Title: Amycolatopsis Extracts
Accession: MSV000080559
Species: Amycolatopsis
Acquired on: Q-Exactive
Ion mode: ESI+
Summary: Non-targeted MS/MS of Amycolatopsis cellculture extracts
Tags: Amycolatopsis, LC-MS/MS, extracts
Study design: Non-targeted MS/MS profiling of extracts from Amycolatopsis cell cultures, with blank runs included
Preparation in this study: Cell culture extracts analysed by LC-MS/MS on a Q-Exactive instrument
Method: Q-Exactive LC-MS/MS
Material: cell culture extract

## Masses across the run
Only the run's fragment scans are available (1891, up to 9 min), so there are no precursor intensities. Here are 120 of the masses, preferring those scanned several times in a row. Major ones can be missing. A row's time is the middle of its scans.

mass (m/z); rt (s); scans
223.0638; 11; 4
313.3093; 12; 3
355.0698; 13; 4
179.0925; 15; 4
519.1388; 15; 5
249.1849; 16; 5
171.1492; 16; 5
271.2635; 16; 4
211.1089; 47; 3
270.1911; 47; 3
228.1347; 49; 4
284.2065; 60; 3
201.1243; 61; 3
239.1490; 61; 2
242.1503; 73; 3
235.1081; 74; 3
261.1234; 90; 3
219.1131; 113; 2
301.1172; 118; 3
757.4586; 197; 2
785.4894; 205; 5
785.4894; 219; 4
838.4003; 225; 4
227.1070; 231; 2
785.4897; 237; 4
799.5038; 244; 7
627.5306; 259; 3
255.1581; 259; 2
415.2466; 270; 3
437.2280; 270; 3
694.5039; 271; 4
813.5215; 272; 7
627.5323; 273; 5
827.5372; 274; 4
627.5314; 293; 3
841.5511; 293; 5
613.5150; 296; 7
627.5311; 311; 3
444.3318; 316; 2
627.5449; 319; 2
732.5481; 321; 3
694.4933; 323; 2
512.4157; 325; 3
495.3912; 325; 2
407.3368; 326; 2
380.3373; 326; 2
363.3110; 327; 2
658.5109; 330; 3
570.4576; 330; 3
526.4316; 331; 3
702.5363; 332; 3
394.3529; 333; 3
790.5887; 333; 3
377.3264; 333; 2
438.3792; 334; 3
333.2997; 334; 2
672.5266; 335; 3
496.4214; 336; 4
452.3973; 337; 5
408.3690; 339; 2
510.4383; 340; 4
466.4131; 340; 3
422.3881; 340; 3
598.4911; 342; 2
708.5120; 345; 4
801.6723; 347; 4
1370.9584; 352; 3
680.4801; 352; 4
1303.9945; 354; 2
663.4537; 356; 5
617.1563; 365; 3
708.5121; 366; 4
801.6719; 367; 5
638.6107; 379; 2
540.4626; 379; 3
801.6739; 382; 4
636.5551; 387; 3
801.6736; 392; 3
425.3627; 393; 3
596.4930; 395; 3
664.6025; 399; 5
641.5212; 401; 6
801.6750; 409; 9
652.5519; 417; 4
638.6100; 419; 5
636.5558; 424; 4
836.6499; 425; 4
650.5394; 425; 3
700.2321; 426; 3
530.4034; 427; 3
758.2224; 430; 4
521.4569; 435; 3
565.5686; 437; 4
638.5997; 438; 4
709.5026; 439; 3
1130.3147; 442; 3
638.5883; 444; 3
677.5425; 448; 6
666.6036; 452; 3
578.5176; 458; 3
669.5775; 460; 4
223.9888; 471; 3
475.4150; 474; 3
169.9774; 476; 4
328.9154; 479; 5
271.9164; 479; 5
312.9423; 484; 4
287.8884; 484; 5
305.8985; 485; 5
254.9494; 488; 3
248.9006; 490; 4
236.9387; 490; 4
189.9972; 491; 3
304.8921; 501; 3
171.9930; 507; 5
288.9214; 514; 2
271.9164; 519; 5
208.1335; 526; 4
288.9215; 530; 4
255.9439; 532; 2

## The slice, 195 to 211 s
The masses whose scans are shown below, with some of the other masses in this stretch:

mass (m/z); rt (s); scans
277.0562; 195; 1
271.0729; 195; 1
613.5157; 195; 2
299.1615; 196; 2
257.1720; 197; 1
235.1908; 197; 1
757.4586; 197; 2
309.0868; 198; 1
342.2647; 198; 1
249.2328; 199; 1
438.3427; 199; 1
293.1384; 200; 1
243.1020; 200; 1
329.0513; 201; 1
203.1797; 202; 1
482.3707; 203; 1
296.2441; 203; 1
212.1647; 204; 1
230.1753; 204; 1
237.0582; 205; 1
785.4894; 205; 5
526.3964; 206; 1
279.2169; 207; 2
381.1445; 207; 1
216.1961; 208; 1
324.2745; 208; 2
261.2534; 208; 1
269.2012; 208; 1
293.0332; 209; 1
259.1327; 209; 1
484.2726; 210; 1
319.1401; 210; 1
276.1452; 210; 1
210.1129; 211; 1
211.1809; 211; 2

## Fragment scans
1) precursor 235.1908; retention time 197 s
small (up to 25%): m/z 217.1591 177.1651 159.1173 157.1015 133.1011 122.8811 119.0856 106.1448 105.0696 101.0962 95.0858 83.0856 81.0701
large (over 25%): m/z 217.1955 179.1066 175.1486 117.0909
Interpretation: Ion formula probably C12H27O4+. The call may need more than this one scan.

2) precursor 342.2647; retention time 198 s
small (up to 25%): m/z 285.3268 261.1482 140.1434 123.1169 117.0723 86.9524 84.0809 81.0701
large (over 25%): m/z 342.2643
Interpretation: The ion is C19H36NO4+. (p = 1.00). Class: Fatty Acyls.
Assigned peaks:
81.0701 = C6H9+
84.0809 = C5H10N+
123.1169 = C9H15+
140.1434 = C9H18N+
342.2643 = precursor

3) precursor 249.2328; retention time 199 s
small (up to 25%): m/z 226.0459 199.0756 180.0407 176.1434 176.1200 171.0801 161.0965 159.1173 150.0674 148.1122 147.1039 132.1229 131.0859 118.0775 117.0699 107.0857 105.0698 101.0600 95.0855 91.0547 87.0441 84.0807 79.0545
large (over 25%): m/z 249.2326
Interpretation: C16H29N2+; most likely C16H28N2 as [M+H]+. No structure assigned. (p = 0.71).
Assigned peaks:
79.0545 = C6H7+
84.0807 = C5H10N+
91.0547 = C7H7+
95.0855 = C7H11+
105.0698 = C8H9+
107.0857 = C8H11+
117.0699 = C9H9+
131.0859 = C10H11+
148.1122 = C10H14N+
176.1434 = C12H18N+ (loss of C4H11N)
249.2326 = precursor

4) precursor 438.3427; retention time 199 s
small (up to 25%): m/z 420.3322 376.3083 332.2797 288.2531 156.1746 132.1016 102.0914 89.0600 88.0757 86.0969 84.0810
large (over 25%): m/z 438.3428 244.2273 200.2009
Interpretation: Losses from the precursor: H2O to 420.3322. Tentative formulas, best first: C22H48NO7+, score 0.89. Top candidate: [M+H]+ of C22H47NO7. Under C22H48NO7+: peaks explained: 420.3322 C22H46NO6+, 332.2797 C18H38NO4+, 288.2531 C16H34NO3+, 244.2273 C14H30NO2+, 200.2009 C12H26NO+, 156.1746 C10H22N+, 132.1016 C6H14NO2+, 102.0914 C5H12NO+, 89.0600 C4H9O2+, 88.0757 C4H10NO+, 86.0969 C5H12N+, 84.0810 C5H10N+. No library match.

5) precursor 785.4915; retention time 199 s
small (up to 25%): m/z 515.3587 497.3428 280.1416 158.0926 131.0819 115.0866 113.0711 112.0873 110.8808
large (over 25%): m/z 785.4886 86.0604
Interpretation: Ion formula probably C35H65N10O10+. (p = 0.58).
Assigned peaks:
86.0604 = C4H8NO+
112.0873 = C5H10N3+
113.0711 = C5H9N2O+
115.0866 = C5H11N2O+
131.0819 = C5H11N2O2+
158.0926 = C6H12N3O2+
280.1416 = C12H18N5O3+
785.4886 = precursor

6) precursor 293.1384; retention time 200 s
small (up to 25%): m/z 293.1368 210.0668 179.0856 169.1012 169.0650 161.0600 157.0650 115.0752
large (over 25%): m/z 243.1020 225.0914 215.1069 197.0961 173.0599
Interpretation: C16H21O5+; most likely C16H20O5 as [M+H]+. No structure assigned. (p = 0.90).
Assigned peaks:
115.0752 = C6H11O2+
157.0650 = C11H9O+
161.0600 = C10H9O2+
169.1012 = C13H13+
173.0599 = C11H9O2+
179.0856 = C14H11+
197.0961 = C14H13O+
215.1069 = C14H15O2+ (loss of C2H6O3)
225.0914 = C15H13O2+
243.1020 = C15H15O3+
293.1368 = precursor

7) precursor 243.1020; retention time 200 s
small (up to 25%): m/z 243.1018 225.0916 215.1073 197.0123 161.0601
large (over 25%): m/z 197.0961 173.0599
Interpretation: The ion is C15H15O3+. (p = 1.00).
Assigned peaks:
161.0601 = C10H9O2+ (loss of C5H6O)
173.0599 = C11H9O2+ (loss of C4H6O)
197.0961 = C14H13O+ (loss of CH2O2)
215.1073 = C14H15O2+ (loss of CO)
225.0916 = C15H13O2+ (loss of H2O)
243.1018 = precursor

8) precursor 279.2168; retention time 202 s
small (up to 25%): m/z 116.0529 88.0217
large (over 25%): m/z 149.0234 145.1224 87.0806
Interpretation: C14H31O5+; most likely C14H30O5 as [M+H]+. No structure assigned. (p = 0.91). Class: Organooxygen compounds. This scan alone may not settle the call.
Assigned peaks:
87.0806 = C5H11O+
145.1224 = C8H17O2+
Possible structures for C14H30O5 [M+H]+ (probability):
CCCCOCCOCCOCC(C)OCC(C)O (in silico): 0.09
CCCCOCCOCCOCCCOCCCO (in silico): 0.04
something else: 0.87

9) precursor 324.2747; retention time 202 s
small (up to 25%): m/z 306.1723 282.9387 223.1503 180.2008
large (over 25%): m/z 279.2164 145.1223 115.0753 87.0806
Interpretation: Ion formula probably C16H38NO5+. (p = 0.51).
Assigned peaks:
87.0806 = C5H11O+
115.0753 = C6H11O2+
145.1223 = C8H17O2+
279.2164 = C14H31O5+ (loss of C2H7N)

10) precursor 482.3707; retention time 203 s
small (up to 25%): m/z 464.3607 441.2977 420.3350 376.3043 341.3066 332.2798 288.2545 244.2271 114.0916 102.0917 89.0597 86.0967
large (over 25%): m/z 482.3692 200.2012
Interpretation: C24H52NO8+; most likely C24H51NO8 as [M+H]+. No structure assigned. (p = 0.89).
Assigned peaks:
86.0967 = C5H12N+
89.0597 = C4H9O2+
102.0917 = C5H12NO+
114.0916 = C6H12NO+
200.2012 = C12H26NO+
244.2271 = C14H30NO2+
288.2545 = C16H34NO3+
332.2798 = C18H38NO4+
341.3066 = C21H41O3+
376.3043 = C20H42NO5+
464.3607 = C24H50NO7+ (loss of H2O)
482.3692 = precursor
Possible structures for C24H51NO8 [M+H]+ (probability):
CCCCCCCCN(CCOCCOCCOCCO)CCOCCOCCOCCO: 0.18
something else: 0.82

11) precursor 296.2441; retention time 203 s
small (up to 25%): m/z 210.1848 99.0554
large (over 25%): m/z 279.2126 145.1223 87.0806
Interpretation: Elutes with scan 8, and together they fit one molecule, C14H30O5, as [M+H]+ there and [M+NH4]+ here. The ion is then C14H34NO5+.
Assigned peaks:
87.0806 = C5H11O+
145.1223 = C8H17O2+
210.1848 = C13H24NO+
Possible structures for C14H30O5 [M+NH4]+ (probability):
CCOCC(C)OCC(C)OCC(C)OCC(C)O: 0.42
2-[2-[2-(2-ethoxypropoxy)propoxy]propoxy]propan-1-ol, CCOC(C)COC(C)COC(C)COC(C)CO: 0.04
something else: 0.54

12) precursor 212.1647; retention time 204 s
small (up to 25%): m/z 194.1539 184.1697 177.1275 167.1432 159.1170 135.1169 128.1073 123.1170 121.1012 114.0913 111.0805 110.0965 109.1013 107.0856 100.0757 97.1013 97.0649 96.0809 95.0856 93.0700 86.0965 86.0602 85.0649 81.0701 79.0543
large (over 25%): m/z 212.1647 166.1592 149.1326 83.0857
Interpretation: The ion is C12H22NO2+. (p = 1.00).
Assigned peaks:
79.0543 = C6H7+
81.0701 = C6H9+
83.0857 = C6H11+
85.0649 = C5H9O+
86.0602 = C4H8NO+
86.0965 = C5H12N+
93.0700 = C7H9+
95.0856 = C7H11+
96.0809 = C6H10N+
97.0649 = C6H9O+
97.1013 = C7H13+
100.0757 = C5H10NO+
107.0856 = C8H11+
109.1013 = C8H13+
110.0965 = C7H12N+
111.0805 = C7H11O+
114.0913 = C6H12NO+ (loss of C6H10O)
121.1012 = C9H13+ (loss of C3H9NO2)
123.1170 = C9H15+ (loss of C3H7NO2)
128.1073 = C7H14NO+ (loss of C5H8O)
135.1169 = C10H15+ (loss of C2H7NO2)
149.1326 = C11H17+ (loss of CH5NO2)
159.1170 = C12H15+ (loss of 2 H2O + NH3)
166.1592 = C11H20N+ (loss of CH2O2)
167.1432 = C11H19O+ (loss of CH3NO)
177.1275 = C12H17O+ (loss of H2O + NH3)
184.1697 = C11H22NO+ (loss of CO)
194.1539 = C12H20NO+ (loss of H2O)
212.1647 = precursor

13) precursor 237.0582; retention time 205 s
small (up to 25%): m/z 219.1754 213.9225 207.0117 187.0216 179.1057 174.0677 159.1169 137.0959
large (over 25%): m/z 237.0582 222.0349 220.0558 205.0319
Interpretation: Ion formula probably C12H13O3S+. (p = 0.57).
Assigned peaks:
137.0959 = C9H13O+ (loss of C3O2S)
187.0216 = C11H7OS+
205.0319 = C11H9O2S+ (loss of CH4O)
207.0117 = C10H7O3S+ (loss of C2H6)
220.0558 = C12H12O2S+•
222.0349 = C11H10O3S+•
237.0582 = precursor

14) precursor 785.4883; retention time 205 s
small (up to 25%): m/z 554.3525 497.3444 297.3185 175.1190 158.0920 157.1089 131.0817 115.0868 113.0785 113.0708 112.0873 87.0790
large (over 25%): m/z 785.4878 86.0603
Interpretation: Ion formula probably C35H65N10O10+. (p = 0.58).
Assigned peaks:
86.0603 = C4H8NO+
112.0873 = C5H10N3+
113.0708 = C5H9N2O+
115.0868 = C5H11N2O+
131.0817 = C5H11N2O2+
157.1089 = C6H13N4O+
158.0920 = C6H12N3O2+
175.1190 = C6H15N4O2+
785.4878 = precursor

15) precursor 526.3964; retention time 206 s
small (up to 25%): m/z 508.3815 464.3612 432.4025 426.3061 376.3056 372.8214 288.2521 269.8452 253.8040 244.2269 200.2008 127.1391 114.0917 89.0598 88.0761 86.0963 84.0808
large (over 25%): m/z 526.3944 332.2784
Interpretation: Tentative formulas, best first: C26H56NO9+, score 0.53. Under C26H56NO9+: assigned ions: 464.3612 C24H50NO7+, 426.3061 C20H44NO8+, 376.3056 C20H42NO5+, 332.2784 C18H38NO4+, 288.2521 C16H34NO3+, 244.2269 C14H30NO2+, 200.2008 C12H26NO+, 89.0598 C4H9O2+. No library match.

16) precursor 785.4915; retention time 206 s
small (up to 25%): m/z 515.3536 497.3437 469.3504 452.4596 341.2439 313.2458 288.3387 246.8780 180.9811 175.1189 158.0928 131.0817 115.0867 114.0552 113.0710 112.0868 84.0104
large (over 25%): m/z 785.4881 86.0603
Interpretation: Ion formula probably C35H65N10O10+. (p = 0.58).
Assigned peaks:
86.0603 = C4H8NO+
112.0868 = C5H10N3+
113.0710 = C5H9N2O+
114.0552 = C5H8NO2+
115.0867 = C5H11N2O+
131.0817 = C5H11N2O2+
158.0928 = C6H12N3O2+
175.1189 = C6H15N4O2+
313.2458 = C13H29N8O+
785.4881 = precursor

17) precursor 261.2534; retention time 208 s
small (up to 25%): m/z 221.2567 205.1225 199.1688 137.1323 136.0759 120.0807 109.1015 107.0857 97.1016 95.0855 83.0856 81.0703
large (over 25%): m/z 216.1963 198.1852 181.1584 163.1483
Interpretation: Ion formula probably C14H33N2O2+. (p = 0.53).
Assigned peaks:
81.0703 = C6H9+
83.0856 = C6H11+
95.0855 = C7H11+
97.1016 = C7H13+
107.0857 = C8H11+
109.1015 = C8H13+
137.1323 = C10H17+
198.1852 = C12H24NO+
216.1963 = C12H26NO2+ (loss of C2H7N)

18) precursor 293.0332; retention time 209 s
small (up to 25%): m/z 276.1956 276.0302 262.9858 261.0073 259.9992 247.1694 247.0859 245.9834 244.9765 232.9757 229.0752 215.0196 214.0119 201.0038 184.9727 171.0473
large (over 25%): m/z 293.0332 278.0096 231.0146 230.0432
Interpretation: Losses from the precursor: CH4O to 261.0073. Tentative formulas, best first: C10H13O8S+, score 0.64. Top candidate: [M+H]+ of C10H12O8S. Under C10H13O8S+: peaks explained: 262.9858 C8H7O8S+, 261.0073 C9H9O7S+, 244.9765 C8H5O7S+, 232.9757 C7H5O7S+, 231.0146 C8H7O8+, 215.0196 C8H7O7+, 201.0038 C7H5O7+, 171.0473 C8H11O2S+. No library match.

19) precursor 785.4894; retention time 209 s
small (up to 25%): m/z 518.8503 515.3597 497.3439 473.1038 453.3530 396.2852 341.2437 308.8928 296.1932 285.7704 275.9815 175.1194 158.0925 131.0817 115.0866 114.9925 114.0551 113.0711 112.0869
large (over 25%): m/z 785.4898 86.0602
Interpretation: Ion formula probably C35H65N10O10+. (p = 0.58).
Assigned peaks:
86.0602 = C4H8NO+
112.0869 = C5H10N3+
113.0711 = C5H9N2O+
114.0551 = C5H8NO2+
115.0866 = C5H11N2O+
131.0817 = C5H11N2O2+
158.0925 = C6H12N3O2+
175.1194 = C6H15N4O2+
785.4898 = precursor

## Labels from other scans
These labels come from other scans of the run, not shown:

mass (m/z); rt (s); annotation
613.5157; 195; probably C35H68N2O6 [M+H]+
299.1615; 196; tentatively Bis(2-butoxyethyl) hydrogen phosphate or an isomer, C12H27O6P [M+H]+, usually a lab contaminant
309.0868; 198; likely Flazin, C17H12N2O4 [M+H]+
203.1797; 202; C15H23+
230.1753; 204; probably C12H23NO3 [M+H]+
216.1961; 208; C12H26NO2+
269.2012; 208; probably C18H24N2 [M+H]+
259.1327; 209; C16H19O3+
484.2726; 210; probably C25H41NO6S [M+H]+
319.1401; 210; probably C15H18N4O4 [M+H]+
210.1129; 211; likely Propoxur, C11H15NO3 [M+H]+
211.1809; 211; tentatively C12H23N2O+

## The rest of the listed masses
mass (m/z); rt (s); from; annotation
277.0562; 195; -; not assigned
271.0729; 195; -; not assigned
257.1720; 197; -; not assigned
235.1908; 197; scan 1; tentatively C12H27O4+
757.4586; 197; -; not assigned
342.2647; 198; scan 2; C19H36NO4+
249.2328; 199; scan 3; probably C16H28N2 [M+H]+
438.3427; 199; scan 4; not assigned
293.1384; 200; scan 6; probably C16H20O5 [M+H]+
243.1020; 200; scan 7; C15H15O3+
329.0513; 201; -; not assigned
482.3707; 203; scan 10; probably C24H51NO8 [M+H]+
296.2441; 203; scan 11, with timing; probably [M+NH4]+ of the molecule that gives 279.2169 (C14H30O5)
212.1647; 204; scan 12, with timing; probably [M+H-H2O]+ of the molecule that gives 230.1753 (C12H23NO3)
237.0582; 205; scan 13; tentatively C12H13O3S+
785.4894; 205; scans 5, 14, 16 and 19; tentatively C35H65N10O10+
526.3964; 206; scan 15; not assigned
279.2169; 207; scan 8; probably C14H30O5 [M+H]+
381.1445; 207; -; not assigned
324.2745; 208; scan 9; tentatively C16H38NO5+
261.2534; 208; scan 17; tentatively C14H33N2O2+
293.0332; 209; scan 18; not assigned
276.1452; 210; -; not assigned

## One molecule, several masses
- At 204 s, 2 masses probably come from one molecule, C12H23NO3: 230.1753 [M+H]+ and 212.1647 [M+H-H2O]+.
- At 207 s, 2 masses probably come from one molecule, C14H30O5: 279.2169 [M+H]+ and 296.2441 [M+NH4]+.